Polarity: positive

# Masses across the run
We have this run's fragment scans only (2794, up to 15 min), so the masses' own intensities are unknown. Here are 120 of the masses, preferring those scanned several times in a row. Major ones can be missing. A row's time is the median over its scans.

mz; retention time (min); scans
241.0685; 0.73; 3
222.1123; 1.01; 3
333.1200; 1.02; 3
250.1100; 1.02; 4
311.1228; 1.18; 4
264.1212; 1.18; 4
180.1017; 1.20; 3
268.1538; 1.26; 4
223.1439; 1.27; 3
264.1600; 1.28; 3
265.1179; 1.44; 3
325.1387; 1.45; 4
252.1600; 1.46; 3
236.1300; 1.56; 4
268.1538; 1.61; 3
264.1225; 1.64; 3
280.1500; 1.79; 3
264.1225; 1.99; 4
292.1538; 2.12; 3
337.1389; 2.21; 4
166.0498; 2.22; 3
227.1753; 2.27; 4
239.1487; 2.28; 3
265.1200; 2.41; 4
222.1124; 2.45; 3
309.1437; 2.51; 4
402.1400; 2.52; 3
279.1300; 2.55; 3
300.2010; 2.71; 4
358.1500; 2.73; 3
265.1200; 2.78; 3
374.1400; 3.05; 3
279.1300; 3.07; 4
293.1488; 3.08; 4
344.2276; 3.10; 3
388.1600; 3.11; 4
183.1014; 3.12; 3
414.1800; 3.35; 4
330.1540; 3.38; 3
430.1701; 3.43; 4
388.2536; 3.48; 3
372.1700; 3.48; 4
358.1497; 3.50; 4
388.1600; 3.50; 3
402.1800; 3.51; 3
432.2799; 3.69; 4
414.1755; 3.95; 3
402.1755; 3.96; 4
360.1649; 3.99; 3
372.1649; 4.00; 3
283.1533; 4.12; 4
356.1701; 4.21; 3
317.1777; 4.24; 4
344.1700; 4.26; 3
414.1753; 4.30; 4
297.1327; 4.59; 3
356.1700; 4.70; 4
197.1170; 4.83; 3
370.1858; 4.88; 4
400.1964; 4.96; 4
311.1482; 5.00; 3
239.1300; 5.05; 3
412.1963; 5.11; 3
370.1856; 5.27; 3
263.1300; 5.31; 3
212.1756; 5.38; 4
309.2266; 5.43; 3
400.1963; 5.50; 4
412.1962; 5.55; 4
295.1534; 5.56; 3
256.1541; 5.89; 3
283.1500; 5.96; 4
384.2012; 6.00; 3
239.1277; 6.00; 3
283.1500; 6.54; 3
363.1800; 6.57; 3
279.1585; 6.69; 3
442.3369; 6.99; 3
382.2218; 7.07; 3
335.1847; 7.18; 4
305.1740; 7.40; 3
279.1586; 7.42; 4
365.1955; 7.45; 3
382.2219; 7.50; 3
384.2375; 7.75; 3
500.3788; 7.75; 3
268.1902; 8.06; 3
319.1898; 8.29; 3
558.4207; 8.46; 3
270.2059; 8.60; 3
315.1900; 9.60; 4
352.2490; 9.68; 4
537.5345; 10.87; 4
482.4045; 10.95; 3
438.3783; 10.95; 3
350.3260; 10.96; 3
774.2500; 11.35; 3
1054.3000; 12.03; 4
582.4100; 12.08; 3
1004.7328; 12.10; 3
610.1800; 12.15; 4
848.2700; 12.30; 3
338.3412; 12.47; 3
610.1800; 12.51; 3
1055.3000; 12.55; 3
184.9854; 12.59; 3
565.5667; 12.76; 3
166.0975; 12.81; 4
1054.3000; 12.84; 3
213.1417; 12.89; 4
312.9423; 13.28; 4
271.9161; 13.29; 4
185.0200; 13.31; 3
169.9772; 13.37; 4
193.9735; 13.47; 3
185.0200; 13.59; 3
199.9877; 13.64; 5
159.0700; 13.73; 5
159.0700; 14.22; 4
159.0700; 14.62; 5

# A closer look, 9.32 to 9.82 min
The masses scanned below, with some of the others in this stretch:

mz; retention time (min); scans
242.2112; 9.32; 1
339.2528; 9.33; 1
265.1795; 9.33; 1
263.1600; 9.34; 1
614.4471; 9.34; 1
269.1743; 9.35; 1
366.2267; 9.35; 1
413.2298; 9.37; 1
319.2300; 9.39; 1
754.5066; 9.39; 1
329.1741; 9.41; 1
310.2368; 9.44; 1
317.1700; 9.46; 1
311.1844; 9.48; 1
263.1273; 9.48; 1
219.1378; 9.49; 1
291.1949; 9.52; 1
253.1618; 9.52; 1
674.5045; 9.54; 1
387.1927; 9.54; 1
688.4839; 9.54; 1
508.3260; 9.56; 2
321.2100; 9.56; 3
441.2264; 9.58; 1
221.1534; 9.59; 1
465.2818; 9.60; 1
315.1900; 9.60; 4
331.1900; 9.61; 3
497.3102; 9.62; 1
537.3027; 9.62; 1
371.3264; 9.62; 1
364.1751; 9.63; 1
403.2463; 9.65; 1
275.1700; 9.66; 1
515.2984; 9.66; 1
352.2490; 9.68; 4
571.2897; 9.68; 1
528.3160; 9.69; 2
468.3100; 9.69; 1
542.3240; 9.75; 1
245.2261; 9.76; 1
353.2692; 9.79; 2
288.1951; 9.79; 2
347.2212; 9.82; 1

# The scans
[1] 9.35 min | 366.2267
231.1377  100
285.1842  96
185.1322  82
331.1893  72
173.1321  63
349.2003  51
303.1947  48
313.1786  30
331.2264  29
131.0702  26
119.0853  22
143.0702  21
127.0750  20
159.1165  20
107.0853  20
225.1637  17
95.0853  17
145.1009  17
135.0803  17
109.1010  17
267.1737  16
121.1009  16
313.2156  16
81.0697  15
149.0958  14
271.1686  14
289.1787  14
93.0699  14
C20H32NO5+; most likely C20H28O5 as [M+NH4]+. No structure assigned. Estimated probability 0.99.
Possible structures for C20H28O5 [M+NH4]+ (probability): 10% CC1CC2OC(=O)C3(C)CCCC(C)(C23)C12CCC1(COC(=O)C1)O2; 8% CC1=CC2OC(=O)C3(C)CCCC(C)(C23)C12CCC(C)(CC(=O)O)O2 (in silico); 82% other
Peaks: 349.2003 C20H29O5+ (loss of NH3); 331.1893 C20H27O4+ (loss of H2O + NH3); 313.1786 C20H25O3+ (loss of 2 H2O + NH3); 303.1947 C19H27O3+ (loss of CH5NO2); 289.1787 C18H25O3+ (loss of C2H7NO2); 285.1842 C19H25O2+; 271.1686 C18H23O2+; 267.1737 C19H23O+; 231.1377 C15H19O2+ (loss of C5H13NO3); 225.1637 C17H21+; 185.1322 C14H17+ (loss of C6H15NO5); 173.1321 C13H17+ (loss of C7H15NO5); 149.0958 C10H13O+; 143.0702 C7H11O3+; 131.0702 C6H11O3+; 127.0750 C7H11O2+; 119.0853 C9H11+; 109.1010 C8H13+; 107.0853 C8H11+; 95.0853 C7H11+; 93.0699 C7H9+; 81.0697 C6H9+

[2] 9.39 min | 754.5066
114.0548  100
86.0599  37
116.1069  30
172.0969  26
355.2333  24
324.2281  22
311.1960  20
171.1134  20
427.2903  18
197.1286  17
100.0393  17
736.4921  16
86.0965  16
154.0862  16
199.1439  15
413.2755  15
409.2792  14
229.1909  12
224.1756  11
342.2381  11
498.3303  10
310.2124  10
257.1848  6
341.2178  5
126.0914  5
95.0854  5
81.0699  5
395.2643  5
C37H68N7O9+; most likely C37H67N7O9 as [M+H]+. No structure assigned. Estimated probability 0.98.
Peaks: 498.3303 C26H46N2O7+•; 413.2755 C20H37N4O5+; 355.2333 C17H31N4O4+; 342.2381 C17H32N3O4+; 341.2178 C16H29N4O4+; 324.2281 C17H30N3O3+; 311.1960 C16H27N2O4+; 310.2124 C16H28N3O3+; 257.1848 C13H25N2O3+; 229.1909 C12H25N2O2+; 224.1756 C12H22N3O+; 199.1439 C10H19N2O2+; 197.1286 C10H17N2O2+; 172.0969 C8H14NO3+; 171.1134 C8H15N2O2+; 154.0862 C8H12NO2+; 126.0914 C7H12NO+; 116.1069 C6H14NO+; 114.0548 C5H8NO2+; 100.0393 C4H6NO2+; 95.0854 C7H11+; 86.0965 C5H12N+; 86.0599 C4H8NO+; 81.0699 C6H9+

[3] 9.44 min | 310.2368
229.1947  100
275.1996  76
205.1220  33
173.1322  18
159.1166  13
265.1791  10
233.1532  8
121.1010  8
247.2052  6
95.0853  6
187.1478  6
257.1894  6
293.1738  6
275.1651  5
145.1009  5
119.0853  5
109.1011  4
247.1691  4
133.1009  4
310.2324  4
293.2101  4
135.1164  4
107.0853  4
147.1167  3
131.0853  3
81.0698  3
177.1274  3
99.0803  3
Composition C18H32NO3+; not identified further. Estimated probability 0.99.
Peaks: 275.1996 C18H27O2+ (loss of H2O + NH3); 265.1791 C16H25O3+ (loss of C2H7N); 257.1894 C18H25O+ (loss of 2 H2O + NH3); 247.2052 C17H27O+ (loss of CH5NO2); 247.1691 C16H23O2+; 233.1532 C15H21O2+; 229.1947 C17H25+; 119.0853 C9H11+ (loss of C9H21NO3); 109.1011 C8H13+; 95.0853 C7H11+

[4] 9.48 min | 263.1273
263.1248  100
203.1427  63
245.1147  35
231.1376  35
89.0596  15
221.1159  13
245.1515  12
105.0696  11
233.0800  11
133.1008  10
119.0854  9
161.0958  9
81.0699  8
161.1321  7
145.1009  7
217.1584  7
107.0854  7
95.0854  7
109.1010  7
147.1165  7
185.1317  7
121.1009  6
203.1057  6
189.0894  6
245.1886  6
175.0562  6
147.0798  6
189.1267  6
Precursor loses C2H2O to 221.1159, C2H4O2 to 203.1057. Low-mass fragments fit 161.1321 C12H17+, 147.1165 C11H15+, 147.0798 C10H11O+, 119.0854 C9H11+, 109.1010 C8H13+, 107.0854 C8H11+, 105.0696 C8H9+, 95.0854 C7H11+, 89.0596 C4H9O2+, 81.0699 C6H9+.

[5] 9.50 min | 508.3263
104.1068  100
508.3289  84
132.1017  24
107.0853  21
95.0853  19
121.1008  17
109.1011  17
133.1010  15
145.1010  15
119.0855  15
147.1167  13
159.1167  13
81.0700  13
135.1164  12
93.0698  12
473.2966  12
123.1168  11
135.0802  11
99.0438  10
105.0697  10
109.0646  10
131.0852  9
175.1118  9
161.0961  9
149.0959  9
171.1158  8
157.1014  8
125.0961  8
Composition C28H46NO7+; not identified further. Estimated probability 0.91.
Peaks: 508.3289 C28H46NO7+ precursor; 175.1118 C12H15O+; 171.1158 C13H15+; 161.0961 C11H13O+; 157.1014 C12H13+; 149.0959 C10H13O+; 147.1167 C11H15+; 135.1164 C10H15+; 132.1017 C6H14NO2+; 131.0852 C10H11+; 125.0961 C8H13O+; 123.1168 C9H15+; 119.0855 C9H11+; 109.1011 C8H13+; 109.0646 C7H9O+; 107.0853 C8H11+; 105.0697 C8H9+; 104.1068 C5H14NO+; 99.0438 C5H7O2+; 95.0853 C7H11+; 93.0698 C7H9+; 81.0700 C6H9+

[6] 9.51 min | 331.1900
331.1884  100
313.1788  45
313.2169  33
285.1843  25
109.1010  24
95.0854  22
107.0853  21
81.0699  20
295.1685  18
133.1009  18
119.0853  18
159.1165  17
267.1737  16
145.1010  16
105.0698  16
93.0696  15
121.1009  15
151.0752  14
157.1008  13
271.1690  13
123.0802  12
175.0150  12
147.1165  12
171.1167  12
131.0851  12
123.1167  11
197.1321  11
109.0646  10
Composition C20H27O4+; not identified further. Estimated probability 1.00.
Peaks: 331.1884 C20H27O4+ precursor; 313.1788 C20H25O3+ (loss of H2O); 295.1685 C20H23O2+ (loss of 2 H2O); 285.1843 C19H25O2+ (loss of CH2O2); 271.1690 C18H23O2+ (loss of C2H4O2); 267.1737 C19H23O+ (loss of CH2O2 + H2O); 197.1321 C15H17+ (loss of C5H10O4); 171.1167 C13H15+ (loss of C7H12O4); 157.1008 C12H13+ (loss of C8H14O4); 151.0752 C9H11O2+ (loss of C11H16O2); 147.1165 C11H15+ (loss of C9H12O4); 131.0851 C10H11+; 123.1167 C9H15+; 119.0853 C9H11+; 109.1010 C8H13+; 109.0646 C7H9O+; 107.0853 C8H11+; 105.0698 C8H9+; 95.0854 C7H11+; 93.0696 C7H9+; 81.0699 C6H9+

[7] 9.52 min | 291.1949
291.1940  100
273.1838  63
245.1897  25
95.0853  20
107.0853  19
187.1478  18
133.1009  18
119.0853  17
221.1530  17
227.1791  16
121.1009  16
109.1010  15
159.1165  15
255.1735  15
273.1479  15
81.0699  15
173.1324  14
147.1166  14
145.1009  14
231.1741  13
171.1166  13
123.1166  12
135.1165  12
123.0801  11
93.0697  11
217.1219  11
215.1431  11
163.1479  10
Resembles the [M+H]+ spectrum of parthenolide (C=C1C(=O)OC2C1CCC(C)=CCCC1(C)OC21, m/z 249.1485); the precursor differs by +C3H6. Formula C18H26O3, [M+H]+. The link is tentative.
Peaks: 291.1940 C18H27O3+ precursor; 273.1838 C18H25O2+ (loss of H2O); 255.1735 C18H23O+ (loss of 2 H2O); 245.1897 C17H25O+ (loss of CH2O2); 231.1741 C16H23O+ (loss of C2H4O2); 227.1791 C17H23+ (loss of CH2O2 + H2O); 217.1219 C14H17O2+ (loss of C4H10O); 215.1431 C15H19O+ (loss of C3H8O2); 187.1478 C14H19+ (loss of C4H8O3); 173.1324 C13H17+ (loss of C5H10O3); 171.1166 C13H15+ (loss of C5H12O3); 163.1479 C12H19+ (loss of C6H8O3); 147.1166 C11H15+ (loss of C7H12O3); 135.1165 C10H15+ (loss of C8H12O3); 123.1166 C9H15+ (loss of C9H12O3); 119.0853 C9H11+ (loss of C9H16O3); 109.1010 C8H13+ (loss of C10H14O3); 107.0853 C8H11+ (loss of C10H16O3); 95.0853 C7H11+ (loss of C11H16O3); 93.0697 C7H9+ (loss of C11H18O3); 81.0699 C6H9+

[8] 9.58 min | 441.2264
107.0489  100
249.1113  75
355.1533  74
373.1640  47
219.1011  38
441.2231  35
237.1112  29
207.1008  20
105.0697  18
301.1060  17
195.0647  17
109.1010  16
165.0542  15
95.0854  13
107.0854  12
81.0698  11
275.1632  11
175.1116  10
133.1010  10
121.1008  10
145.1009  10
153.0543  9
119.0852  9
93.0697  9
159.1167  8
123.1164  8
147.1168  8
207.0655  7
C26H33O6+; most likely C26H32O6 as [M+H]+. No structure assigned. Estimated probability 0.96.
Peaks: 441.2231 C26H33O6+ precursor; 373.1640 C21H25O6+ (loss of C5H8); 355.1533 C21H23O5+ (loss of C5H10O); 301.1060 C17H17O5+ (loss of C9H16O); 275.1632 C17H23O3+ (loss of C9H10O3); 249.1113 C14H17O4+ (loss of C12H16O2); 237.1112 C13H17O4+; 219.1011 C13H15O3+; 207.1008 C12H15O3+; 207.0655 C11H11O4+; 195.0647 C10H11O4+; 175.1116 C12H15O+; 165.0542 C9H9O3+; 153.0543 C8H9O3+; 147.1168 C11H15+; 123.1164 C9H15+; 119.0852 C9H11+; 109.1010 C8H13+; 107.0854 C8H11+; 107.0489 C7H7O+; 105.0697 C8H9+; 95.0854 C7H11+; 93.0697 C7H9+; 81.0698 C6H9+

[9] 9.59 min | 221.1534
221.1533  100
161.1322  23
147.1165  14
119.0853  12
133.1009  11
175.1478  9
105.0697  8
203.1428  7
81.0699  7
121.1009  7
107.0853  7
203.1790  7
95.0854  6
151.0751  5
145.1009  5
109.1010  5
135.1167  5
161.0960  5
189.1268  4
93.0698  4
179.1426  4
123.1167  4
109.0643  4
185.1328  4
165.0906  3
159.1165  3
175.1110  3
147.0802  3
Composition C14H21O2+; not identified further. Estimated probability 1.00.
Peaks: 221.1533 C14H21O2+ precursor; 203.1428 C14H19O+ (loss of H2O); 189.1268 C13H17O+ (loss of CH4O); 185.1328 C14H17+ (loss of 2 H2O); 179.1426 C12H19O+ (loss of C2H2O); 175.1478 C13H19+ (loss of CH2O2); 175.1110 C12H15O+ (loss of C2H6O); 165.0906 C10H13O2+ (loss of C4H8); 161.1322 C12H17+ (loss of C2H4O2); 161.0960 C11H13O+ (loss of C3H8O); 151.0751 C9H11O2+ (loss of C5H10); 147.1165 C11H15+ (loss of C3H6O2); 147.0802 C10H11O+ (loss of C4H10O); 135.1167 C10H15+ (loss of C4H6O2); 123.1167 C9H15+ (loss of C5H6O2); 119.0853 C9H11+ (loss of C5H10O2); 109.1010 C8H13+ (loss of C6H8O2); 109.0643 C7H9O+ (loss of C7H12O); 107.0853 C8H11+ (loss of C6H10O2); 105.0697 C8H9+ (loss of C6H12O2); 95.0854 C7H11+ (loss of C7H10O2); 93.0698 C7H9+ (loss of C7H12O2); 81.0699 C6H9+ (loss of C8H12O2)

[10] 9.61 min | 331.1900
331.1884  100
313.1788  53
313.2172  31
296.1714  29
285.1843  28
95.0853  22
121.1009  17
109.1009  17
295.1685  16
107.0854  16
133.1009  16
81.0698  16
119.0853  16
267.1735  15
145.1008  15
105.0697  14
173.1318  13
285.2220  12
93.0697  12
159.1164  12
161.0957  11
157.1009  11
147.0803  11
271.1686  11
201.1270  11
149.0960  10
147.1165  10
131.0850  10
Composition C20H27O4+; not identified further. Estimated probability 0.99.
Peaks: 331.1884 C20H27O4+ precursor; 313.1788 C20H25O3+ (loss of H2O); 295.1685 C20H23O2+ (loss of 2 H2O); 285.1843 C19H25O2+ (loss of CH2O2); 271.1686 C18H23O2+ (loss of C2H4O2); 267.1735 C19H23O+ (loss of CH2O2 + H2O); 201.1270 C14H17O+ (loss of C6H10O3); 173.1318 C13H17+ (loss of C7H10O4); 161.0957 C11H13O+ (loss of C9H14O3); 157.1009 C12H13+ (loss of C8H14O4); 149.0960 C10H13O+ (loss of C10H14O3); 147.1165 C11H15+ (loss of C9H12O4); 147.0803 C10H11O+ (loss of C10H16O3); 131.0850 C10H11+; 119.0853 C9H11+; 109.1009 C8H13+; 107.0854 C8H11+; 105.0697 C8H9+; 95.0853 C7H11+; 93.0697 C7H9+; 81.0698 C6H9+

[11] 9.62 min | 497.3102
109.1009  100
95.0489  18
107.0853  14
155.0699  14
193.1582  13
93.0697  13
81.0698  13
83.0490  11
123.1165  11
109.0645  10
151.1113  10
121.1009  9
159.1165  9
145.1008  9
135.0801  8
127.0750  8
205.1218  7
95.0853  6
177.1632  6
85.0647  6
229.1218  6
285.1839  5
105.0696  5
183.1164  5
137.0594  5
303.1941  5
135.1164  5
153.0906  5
C27H45O8+; most likely C27H44O8 as [M+H]+. No structure assigned. Estimated probability 0.85.
Peaks: 303.1941 C19H27O3+ (loss of C8H18O5); 229.1218 C15H17O2+; 205.1218 C13H17O2+; 193.1582 C13H21O+; 183.1164 C14H15+; 177.1632 C13H21+; 155.0699 C8H11O3+; 153.0906 C9H13O2+; 151.1113 C10H15O+; 137.0594 C8H9O2+; 135.1164 C10H15+; 127.0750 C7H11O2+; 123.1165 C9H15+; 109.1009 C8H13+; 109.0645 C7H9O+; 107.0853 C8H11+; 105.0696 C8H9+; 95.0853 C7H11+; 95.0489 C6H7O+; 93.0697 C7H9+; 85.0647 C5H9O+; 83.0490 C5H7O+; 81.0698 C6H9+

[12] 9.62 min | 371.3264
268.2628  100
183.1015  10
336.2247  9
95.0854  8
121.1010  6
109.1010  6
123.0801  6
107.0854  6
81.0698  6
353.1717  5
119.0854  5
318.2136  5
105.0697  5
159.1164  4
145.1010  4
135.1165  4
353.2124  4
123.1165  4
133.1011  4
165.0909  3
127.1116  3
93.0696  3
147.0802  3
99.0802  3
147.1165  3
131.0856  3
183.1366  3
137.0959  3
Best ion formula, uncertain: C21H43N2O3+. Estimated probability 0.86.
Peaks: 268.2628 C17H34NO+ (loss of C4H9NO2); 183.1015 C10H15O3+; 119.0854 C9H11+; 109.1010 C8H13+; 107.0854 C8H11+; 105.0697 C8H9+; 95.0854 C7H11+; 81.0698 C6H9+

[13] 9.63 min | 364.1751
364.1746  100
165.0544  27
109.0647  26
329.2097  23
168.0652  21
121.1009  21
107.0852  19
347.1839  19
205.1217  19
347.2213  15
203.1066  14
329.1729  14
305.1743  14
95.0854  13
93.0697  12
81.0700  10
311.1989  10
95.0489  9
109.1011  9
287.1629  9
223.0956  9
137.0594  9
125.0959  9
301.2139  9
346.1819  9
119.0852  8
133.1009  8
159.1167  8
Best ion formula, uncertain: C19H26NO6+. Estimated probability 0.84.
Peaks: 364.1746 C19H26NO6+ precursor; 305.1743 C18H25O4+ (loss of CHNO2); 287.1629 C18H23O3+ (loss of CH3NO3); 223.0956 C12H15O4+ (loss of C7H11NO2); 205.1217 C13H17O2+ (loss of C6H9NO4); 203.1066 C13H15O2+ (loss of C6H11NO4); 168.0652 C8H10NO3+ (loss of C11H16O3); 165.0544 C9H9O3+ (loss of C10H17NO3); 137.0594 C8H9O2+; 125.0959 C8H13O+; 119.0852 C9H11+; 109.1011 C8H13+; 109.0647 C7H9O+; 107.0852 C8H11+; 95.0854 C7H11+; 95.0489 C6H7O+; 93.0697 C7H9+; 81.0700 C6H9+

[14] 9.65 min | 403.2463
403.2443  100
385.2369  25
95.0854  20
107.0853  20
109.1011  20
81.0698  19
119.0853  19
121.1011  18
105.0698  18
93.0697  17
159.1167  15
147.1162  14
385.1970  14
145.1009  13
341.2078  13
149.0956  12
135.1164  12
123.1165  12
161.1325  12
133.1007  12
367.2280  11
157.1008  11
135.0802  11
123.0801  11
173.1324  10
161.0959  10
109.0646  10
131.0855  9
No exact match. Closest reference: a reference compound, CC(C(=O)O)C1CCC2(C)C3C(=O)C=C4C(CCC(=O)C4(C)C)C3(C)CCC12C ([M+H]+ 401.2686), shifted by +1.9793 (+O -CH2). So [M+H]+ of C24H34O5. The scaffold is a hypothesis.
Peaks: 403.2443 C24H35O5+ precursor; 385.2369 C24H33O4+ (loss of H2O); 173.1324 C13H17+; 161.1325 C12H17+; 161.0959 C11H13O+; 157.1008 C12H13+; 149.0956 C10H13O+; 147.1162 C11H15+; 135.1164 C10H15+; 131.0855 C10H11+; 123.1165 C9H15+; 119.0853 C9H11+; 109.1011 C8H13+; 109.0646 C7H9O+; 107.0853 C8H11+; 105.0698 C8H9+; 95.0854 C7H11+; 93.0697 C7H9+; 81.0698 C6H9+

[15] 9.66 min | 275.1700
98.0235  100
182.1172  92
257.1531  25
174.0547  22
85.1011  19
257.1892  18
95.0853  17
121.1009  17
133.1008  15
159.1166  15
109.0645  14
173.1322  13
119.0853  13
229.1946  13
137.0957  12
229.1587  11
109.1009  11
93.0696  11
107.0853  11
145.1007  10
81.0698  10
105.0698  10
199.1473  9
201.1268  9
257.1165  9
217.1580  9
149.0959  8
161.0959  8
Low-mass fragments fit 98.0235 C4H4NO2+.

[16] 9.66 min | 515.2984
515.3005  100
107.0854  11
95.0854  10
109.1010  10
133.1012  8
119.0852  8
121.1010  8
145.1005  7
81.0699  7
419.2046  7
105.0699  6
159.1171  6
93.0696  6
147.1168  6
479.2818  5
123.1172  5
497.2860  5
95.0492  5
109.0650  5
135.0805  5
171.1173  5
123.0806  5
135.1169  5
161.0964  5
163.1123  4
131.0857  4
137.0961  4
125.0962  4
Best ion formula, uncertain: C30H43O7+. Estimated probability 0.82.
Peaks: 515.3005 C30H43O7+ precursor; 419.2046 C23H31O7+ (loss of C7H12); 171.1173 C13H15+; 163.1123 C11H15O+; 161.0964 C11H13O+; 147.1168 C11H15+; 137.0961 C9H13O+; 135.1169 C10H15+; 131.0857 C10H11+; 125.0962 C8H13O+; 123.1172 C9H15+; 119.0852 C9H11+; 109.1010 C8H13+; 109.0650 C7H9O+; 107.0854 C8H11+; 105.0699 C8H9+; 95.0854 C7H11+; 95.0492 C6H7O+; 93.0696 C7H9+; 81.0699 C6H9+

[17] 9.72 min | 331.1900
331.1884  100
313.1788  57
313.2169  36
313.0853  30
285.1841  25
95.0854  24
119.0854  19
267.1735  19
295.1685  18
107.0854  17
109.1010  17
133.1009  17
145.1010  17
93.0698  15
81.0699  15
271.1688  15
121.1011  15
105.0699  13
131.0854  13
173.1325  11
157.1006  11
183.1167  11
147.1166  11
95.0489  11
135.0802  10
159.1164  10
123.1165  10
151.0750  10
Composition C20H27O4+; not identified further. Estimated probability 1.00.
Peaks: 331.1884 C20H27O4+ precursor; 313.1788 C20H25O3+ (loss of H2O); 295.1685 C20H23O2+ (loss of 2 H2O); 285.1841 C19H25O2+ (loss of CH2O2); 271.1688 C18H23O2+ (loss of C2H4O2); 267.1735 C19H23O+ (loss of CH2O2 + H2O); 183.1167 C14H15+ (loss of C6H12O4); 173.1325 C13H17+ (loss of C7H10O4); 157.1006 C12H13+ (loss of C8H14O4); 151.0750 C9H11O2+ (loss of C11H16O2); 147.1166 C11H15+ (loss of C9H12O4); 131.0854 C10H11+; 123.1165 C9H15+; 119.0854 C9H11+; 109.1010 C8H13+; 107.0854 C8H11+; 105.0699 C8H9+; 95.0854 C7H11+; 95.0489 C6H7O+; 93.0698 C7H9+; 81.0699 C6H9+

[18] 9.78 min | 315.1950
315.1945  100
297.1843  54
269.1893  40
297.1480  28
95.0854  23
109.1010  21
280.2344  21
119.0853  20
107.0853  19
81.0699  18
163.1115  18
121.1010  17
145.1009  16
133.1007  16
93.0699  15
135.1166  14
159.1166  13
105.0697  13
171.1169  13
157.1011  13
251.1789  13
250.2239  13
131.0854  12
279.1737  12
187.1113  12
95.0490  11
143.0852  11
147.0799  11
Composition C20H27O3+; not identified further. Estimated probability 1.00.
Peaks: 315.1945 C20H27O3+ precursor; 297.1843 C20H25O2+ (loss of H2O); 279.1737 C20H23O+ (loss of 2 H2O); 269.1893 C19H25O+ (loss of CH2O2); 251.1789 C19H23+ (loss of CH2O2 + H2O); 187.1113 C13H15O+ (loss of C7H12O2); 171.1169 C13H15+ (loss of C7H12O3); 163.1115 C11H15O+ (loss of C9H12O2); 157.1011 C12H13+ (loss of C8H14O3); 147.0799 C10H11O+ (loss of C10H16O2); 143.0852 C11H11+ (loss of C9H16O3); 135.1166 C10H15+ (loss of C10H12O3); 131.0854 C10H11+ (loss of C10H16O3); 119.0853 C9H11+ (loss of C11H16O3); 109.1010 C8H13+; 107.0853 C8H11+; 105.0697 C8H9+; 95.0854 C7H11+; 95.0490 C6H7O+; 93.0699 C7H9+; 81.0699 C6H9+

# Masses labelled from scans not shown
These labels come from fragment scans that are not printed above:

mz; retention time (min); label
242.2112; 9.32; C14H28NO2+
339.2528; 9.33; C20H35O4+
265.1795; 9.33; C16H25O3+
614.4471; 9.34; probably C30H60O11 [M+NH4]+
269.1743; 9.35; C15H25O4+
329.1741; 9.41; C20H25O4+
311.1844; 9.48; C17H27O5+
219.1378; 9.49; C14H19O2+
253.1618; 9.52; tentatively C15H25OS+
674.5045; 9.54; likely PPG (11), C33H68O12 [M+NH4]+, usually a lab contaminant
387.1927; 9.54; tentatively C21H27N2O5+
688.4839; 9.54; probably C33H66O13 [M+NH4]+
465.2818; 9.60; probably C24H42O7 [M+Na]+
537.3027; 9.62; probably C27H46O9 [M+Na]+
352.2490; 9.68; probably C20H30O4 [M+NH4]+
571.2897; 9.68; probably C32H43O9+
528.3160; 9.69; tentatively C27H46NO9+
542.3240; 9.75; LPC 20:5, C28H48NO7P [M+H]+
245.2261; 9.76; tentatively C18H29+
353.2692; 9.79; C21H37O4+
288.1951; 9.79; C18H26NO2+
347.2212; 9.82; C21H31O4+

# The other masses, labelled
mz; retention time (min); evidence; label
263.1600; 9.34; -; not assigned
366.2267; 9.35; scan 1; probably C20H28O5 [M+NH4]+
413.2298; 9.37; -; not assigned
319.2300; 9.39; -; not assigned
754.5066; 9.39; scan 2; probably C37H67N7O9 [M+H]+
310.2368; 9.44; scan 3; C18H32NO3+
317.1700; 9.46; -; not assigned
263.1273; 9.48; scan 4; not assigned
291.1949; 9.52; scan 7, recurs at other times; probably C18H26O3 [M+H]+ (perhaps background, or a peak's tail)
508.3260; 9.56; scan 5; C28H46NO7+
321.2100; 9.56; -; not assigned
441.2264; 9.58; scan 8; probably C26H32O6 [M+H]+
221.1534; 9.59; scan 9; C14H21O2+
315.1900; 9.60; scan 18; C20H27O3+
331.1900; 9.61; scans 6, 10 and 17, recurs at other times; C20H27O4+ (perhaps background, or a peak's tail)
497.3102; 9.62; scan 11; probably C27H44O8 [M+H]+
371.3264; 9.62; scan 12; tentatively C21H43N2O3+
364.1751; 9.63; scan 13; tentatively C19H26NO6+
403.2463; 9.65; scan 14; probably C24H34O5 [M+H]+
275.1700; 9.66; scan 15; not assigned
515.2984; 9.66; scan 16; tentatively C30H43O7+
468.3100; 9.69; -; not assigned